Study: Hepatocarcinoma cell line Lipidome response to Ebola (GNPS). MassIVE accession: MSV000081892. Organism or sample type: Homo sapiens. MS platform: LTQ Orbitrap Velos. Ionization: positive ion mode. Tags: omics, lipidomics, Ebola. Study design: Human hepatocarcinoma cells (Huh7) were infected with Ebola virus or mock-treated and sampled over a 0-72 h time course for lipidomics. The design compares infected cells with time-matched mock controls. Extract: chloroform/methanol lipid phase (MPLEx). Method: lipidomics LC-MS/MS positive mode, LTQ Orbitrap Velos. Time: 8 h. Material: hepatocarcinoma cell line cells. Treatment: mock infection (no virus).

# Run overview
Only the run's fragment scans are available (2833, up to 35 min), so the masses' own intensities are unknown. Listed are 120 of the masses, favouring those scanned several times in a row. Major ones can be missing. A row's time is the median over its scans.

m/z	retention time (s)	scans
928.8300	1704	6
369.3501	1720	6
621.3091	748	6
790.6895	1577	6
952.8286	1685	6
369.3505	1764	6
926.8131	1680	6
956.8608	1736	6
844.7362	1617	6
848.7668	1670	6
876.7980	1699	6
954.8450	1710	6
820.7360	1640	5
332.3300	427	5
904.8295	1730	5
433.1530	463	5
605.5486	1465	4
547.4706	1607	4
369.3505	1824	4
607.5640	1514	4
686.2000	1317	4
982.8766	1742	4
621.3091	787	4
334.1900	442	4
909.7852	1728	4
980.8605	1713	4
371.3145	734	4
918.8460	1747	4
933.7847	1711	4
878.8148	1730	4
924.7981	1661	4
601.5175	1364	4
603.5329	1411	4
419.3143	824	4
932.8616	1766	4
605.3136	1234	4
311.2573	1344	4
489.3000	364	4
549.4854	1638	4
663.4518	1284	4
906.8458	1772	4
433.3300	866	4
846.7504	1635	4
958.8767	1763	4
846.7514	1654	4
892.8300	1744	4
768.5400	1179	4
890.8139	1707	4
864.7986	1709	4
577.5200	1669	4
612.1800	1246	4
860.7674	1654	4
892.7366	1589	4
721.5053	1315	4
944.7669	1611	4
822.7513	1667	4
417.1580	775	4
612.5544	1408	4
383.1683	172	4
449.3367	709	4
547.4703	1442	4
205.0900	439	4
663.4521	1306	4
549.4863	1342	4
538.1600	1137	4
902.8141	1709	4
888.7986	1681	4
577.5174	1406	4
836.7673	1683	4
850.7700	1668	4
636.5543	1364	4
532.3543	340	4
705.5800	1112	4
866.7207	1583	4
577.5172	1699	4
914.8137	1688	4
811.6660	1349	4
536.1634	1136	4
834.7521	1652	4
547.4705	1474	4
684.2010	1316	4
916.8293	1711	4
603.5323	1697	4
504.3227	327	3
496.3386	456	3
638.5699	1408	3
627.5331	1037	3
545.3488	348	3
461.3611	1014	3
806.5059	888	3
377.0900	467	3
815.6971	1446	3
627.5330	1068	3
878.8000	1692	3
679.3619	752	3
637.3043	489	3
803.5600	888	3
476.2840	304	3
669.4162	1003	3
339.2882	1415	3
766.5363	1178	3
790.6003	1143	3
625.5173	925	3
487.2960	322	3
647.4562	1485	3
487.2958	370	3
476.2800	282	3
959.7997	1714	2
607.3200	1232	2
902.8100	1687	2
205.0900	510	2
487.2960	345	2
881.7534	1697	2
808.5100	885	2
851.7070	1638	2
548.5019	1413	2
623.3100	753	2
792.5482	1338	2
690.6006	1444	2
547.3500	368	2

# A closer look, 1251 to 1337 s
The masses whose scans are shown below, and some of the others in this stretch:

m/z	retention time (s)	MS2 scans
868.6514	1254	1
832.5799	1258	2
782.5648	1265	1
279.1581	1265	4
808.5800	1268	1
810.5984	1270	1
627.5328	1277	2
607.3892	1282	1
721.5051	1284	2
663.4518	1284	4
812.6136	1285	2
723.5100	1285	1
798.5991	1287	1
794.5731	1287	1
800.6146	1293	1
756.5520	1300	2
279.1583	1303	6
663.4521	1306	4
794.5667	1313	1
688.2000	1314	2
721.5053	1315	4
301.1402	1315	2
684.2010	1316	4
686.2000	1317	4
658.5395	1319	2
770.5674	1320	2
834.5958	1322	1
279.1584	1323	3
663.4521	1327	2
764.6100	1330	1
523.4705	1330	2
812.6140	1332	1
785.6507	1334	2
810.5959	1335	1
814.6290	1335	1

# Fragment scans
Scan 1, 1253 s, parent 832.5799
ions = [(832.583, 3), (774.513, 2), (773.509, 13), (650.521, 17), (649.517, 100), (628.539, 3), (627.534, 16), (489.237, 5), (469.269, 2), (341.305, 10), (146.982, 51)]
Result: Tentatively the lipid PC 38:4 (C46H84NO8P, [M+Na]+). (p = 0.50).
Peak assignments: 832.583: C46H84NNaO8P+ precursor | 773.509: C43H75NaO8P+ | 627.534: C41H71O4+ | 489.237: C25H39NaO6P+ | 341.305: C21H41O3+ | 146.982: C2H5NaO4P+

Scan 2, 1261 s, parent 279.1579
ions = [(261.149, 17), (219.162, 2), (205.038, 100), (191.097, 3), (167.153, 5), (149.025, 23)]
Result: The ion is C16H23O4+. This scan alone may not settle the call. Some main peaks are unassigned, so the spectrum may be mixed.

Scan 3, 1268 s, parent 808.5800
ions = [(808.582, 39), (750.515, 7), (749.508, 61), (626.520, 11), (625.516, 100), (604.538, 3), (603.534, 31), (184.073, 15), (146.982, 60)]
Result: The ion is C44H84NNaO8P+. (p = 0.95).
Peak assignments: 808.582: C44H84NNaO8P+ precursor | 749.508: C41H75NaO8P+ | 603.534: C39H71O4+ | 146.982: C2H5NaO4P+

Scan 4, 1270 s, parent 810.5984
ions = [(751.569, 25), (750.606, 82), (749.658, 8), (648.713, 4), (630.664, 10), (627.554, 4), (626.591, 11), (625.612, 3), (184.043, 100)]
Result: Tentative composition C46H85NO8P+. This scan alone may not settle the call.

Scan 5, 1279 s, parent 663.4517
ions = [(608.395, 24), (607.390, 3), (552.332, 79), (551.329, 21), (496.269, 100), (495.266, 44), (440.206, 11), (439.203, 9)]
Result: [M+H]+ of C42H63O4P, probably Tris(2,4-di-tert-butylphenyl)phosphate, CC(C)(C)c1ccc(OP(=O)(Oc2ccc(C(C)(C)C)cc2C(C)(C)C)Oc2ccc(C(C)(C)C)cc2C(C)(C)C)c(C(C)(C)C)c1.

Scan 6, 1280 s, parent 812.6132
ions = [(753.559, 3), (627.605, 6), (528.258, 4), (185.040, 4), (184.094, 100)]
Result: Tentative composition C46H87NO8P+. This scan alone may not settle the call.

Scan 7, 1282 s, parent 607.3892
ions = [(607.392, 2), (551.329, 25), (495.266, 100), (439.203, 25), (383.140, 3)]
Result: C38H56O4P+; most likely C38H55O4P as [M+H]+. No structure assigned. (p = 0.88). Class: Organic phosphoric acids and derivatives.
Peak assignments: 607.392: C38H56O4P+ precursor | 551.329: C34H48O4P+ | 495.266: C30H40O4P+ | 439.203: C26H32O4P+
Ranked candidates for C38H55O4P [M+H]+: CC(C)(C)c1ccc(OP(=O)(Oc2ccc(C(C)(C)C)cc2C(C)(C)C)Oc2ccc(C(C)(C)C)cc2C(C)(C)C)cc1 (in silico) (0.16) | (2-tert-butylphenyl) bis(2,4-ditert-butylphenyl) phosphate, CC(C)(C)c1ccc(OP(=O)(Oc2ccccc2C(C)(C)C)Oc2ccc(C(C)(C)C)cc2C(C)(C)C)c(C(C)(C)C)c1 (0.04) | not listed (0.80)

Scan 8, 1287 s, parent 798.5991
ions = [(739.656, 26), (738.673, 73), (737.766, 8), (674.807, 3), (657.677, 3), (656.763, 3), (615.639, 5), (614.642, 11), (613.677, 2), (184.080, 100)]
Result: The ion is C45H85NO8P+. This scan alone may not settle the call.

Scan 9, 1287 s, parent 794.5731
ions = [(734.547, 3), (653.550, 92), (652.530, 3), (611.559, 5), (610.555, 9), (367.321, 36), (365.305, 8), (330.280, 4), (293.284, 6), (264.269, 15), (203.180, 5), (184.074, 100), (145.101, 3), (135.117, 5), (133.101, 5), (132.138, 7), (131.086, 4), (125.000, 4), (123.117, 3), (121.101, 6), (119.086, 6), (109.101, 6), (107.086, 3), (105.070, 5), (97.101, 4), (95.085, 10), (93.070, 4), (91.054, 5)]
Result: Fragments with one fitting formula: 135.117 C10H15+, 132.138 C7H18NO+, 121.101 C9H13+, 119.086 C9H11+, 109.101 C8H13+, 95.085 C7H11+, 91.054 C7H7+. No confident formula. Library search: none.

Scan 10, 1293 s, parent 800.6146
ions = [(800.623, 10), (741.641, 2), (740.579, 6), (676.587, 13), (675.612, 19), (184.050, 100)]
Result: C45H87NO8P+; most likely C45H86NO8P as [M+H]+. No structure assigned. This scan alone may not settle the call. (p = 0.82).
Peak assignments: 800.623: C45H87NO8P+ precursor | 676.587: C42H78NO5+

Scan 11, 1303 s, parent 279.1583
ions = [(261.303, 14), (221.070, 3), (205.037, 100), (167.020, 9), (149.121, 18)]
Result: The ion is C16H23O4+. This scan alone may not settle the call. Some main peaks are unassigned, so the spectrum may be mixed.

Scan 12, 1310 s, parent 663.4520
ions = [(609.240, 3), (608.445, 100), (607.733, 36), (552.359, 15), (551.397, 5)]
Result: The ion is C42H64O4P+. This scan alone may not settle the call. Some main peaks are unassigned, so the spectrum may be mixed.

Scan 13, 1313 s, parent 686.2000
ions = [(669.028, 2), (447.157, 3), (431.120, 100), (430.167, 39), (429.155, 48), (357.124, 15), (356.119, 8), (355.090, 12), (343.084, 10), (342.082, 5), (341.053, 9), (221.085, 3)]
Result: Reads as siloxane background ion. This scan alone may not settle the call. (p = 0.93)

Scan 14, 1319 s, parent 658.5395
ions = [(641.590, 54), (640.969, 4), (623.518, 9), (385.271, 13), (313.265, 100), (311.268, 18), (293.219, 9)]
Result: The ion is C41H72NO5+. This scan alone may not settle the call. Some main peaks are unassigned, so the spectrum may be mixed.

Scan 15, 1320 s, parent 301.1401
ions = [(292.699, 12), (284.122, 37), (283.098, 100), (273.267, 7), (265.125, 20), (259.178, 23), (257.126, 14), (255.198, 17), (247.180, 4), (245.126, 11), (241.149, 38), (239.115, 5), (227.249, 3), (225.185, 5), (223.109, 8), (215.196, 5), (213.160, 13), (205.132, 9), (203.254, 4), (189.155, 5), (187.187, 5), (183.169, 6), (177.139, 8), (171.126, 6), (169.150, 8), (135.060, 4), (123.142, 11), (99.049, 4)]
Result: Tentative composition C16H22NaO4+.

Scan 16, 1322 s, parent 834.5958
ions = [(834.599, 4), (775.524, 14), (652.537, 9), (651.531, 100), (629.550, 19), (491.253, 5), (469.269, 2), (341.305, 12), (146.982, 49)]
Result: Tentative composition C46H86NNaO8P+. (p = 0.59). Class: Glycerophospholipids.
Peak assignments: 834.599: C46H86NNaO8P+ precursor | 775.524: C43H77NaO8P+ | 629.550: C41H73O4+ | 491.253: C25H41NaO6P+ | 341.305: C21H41O3+ | 146.982: C2H5NaO4P+

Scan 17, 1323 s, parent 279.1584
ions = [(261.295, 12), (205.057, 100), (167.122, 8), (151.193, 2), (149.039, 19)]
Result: The ion is C16H23O4+. This scan alone may not settle the call. Some main peaks are unassigned, so the spectrum may be mixed.

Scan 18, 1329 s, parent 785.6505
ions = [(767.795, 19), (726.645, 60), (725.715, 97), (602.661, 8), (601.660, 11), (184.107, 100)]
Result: Tentative composition C45H90N2O6P+. Some main peaks are unassigned, so the spectrum may be mixed.

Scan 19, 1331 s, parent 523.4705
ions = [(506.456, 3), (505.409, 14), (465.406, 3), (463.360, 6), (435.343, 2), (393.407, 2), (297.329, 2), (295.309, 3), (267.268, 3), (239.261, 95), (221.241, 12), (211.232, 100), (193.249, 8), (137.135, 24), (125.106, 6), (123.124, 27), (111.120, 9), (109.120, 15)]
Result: The ion is C33H63O4+. This scan alone may not settle the call.

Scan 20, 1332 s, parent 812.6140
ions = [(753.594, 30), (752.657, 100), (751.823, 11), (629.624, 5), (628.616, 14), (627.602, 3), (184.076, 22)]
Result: Tentative composition C46H87NO8P+. Some main peaks are unassigned, so the spectrum may be mixed.

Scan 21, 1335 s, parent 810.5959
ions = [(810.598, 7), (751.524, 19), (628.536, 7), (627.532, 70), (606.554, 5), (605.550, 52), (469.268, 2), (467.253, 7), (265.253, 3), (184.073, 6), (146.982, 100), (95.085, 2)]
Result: The ion is C44H86NNaO8P+. This scan alone may not settle the call. (p = 0.92).
Peak assignments: 810.598: C44H86NNaO8P+ precursor | 751.524: C41H77NaO8P+ | 605.550: C39H73O4+ | 467.253: C23H41NaO6P+ | 146.982: C2H5NaO4P+

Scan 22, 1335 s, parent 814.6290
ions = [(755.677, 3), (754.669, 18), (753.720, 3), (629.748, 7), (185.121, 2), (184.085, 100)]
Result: The ion is C46H89NO8P+. This scan alone may not settle the call. (p = 0.91)

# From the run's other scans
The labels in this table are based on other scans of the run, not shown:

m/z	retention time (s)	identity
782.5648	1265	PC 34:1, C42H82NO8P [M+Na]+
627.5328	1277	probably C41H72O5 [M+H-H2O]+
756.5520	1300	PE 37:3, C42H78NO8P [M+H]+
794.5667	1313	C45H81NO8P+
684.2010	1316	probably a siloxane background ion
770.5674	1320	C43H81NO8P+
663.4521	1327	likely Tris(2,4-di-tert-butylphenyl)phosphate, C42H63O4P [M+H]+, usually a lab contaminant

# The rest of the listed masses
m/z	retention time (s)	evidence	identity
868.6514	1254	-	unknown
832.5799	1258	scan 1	tentatively PC 38:4, C46H84NO8P [M+Na]+
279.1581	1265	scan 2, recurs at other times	probably C16H23O4+ (the spectrum may be mixed) (perhaps background, or a peak's tail)
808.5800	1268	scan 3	C44H84NNaO8P+
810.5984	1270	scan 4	tentatively C46H85NO8P+
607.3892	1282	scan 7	probably C38H55O4P [M+H]+
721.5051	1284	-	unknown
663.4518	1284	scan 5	likely Tris(2,4-di-tert-butylphenyl)phosphate, C42H63O4P [M+H]+, usually a lab contaminant
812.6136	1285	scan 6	tentatively C46H87NO8P+
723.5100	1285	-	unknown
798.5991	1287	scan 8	probably C45H85NO8P+
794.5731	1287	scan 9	unknown
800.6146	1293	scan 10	probably C45H86NO8P [M+H]+
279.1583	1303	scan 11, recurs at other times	probably C16H23O4+ (the spectrum may be mixed) (perhaps background, or a peak's tail)
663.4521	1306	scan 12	probably C42H64O4P+ (the spectrum may be mixed)
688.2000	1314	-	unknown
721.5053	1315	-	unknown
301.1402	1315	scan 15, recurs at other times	tentatively C16H22NaO4+ (perhaps background, or a peak's tail)
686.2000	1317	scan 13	probably a siloxane background ion
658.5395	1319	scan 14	probably C41H72NO5+ (the spectrum may be mixed)
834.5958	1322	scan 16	tentatively C46H86NNaO8P+
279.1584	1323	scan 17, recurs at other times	probably C16H23O4+ (the spectrum may be mixed) (perhaps background, or a peak's tail)
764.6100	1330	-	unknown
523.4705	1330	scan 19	probably C33H63O4+
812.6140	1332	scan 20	tentatively C46H87NO8P+ (the spectrum may be mixed)
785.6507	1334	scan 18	tentatively C45H90N2O6P+ (the spectrum may be mixed)
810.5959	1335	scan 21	probably C44H86NNaO8P+
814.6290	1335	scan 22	probably C46H89NO8P+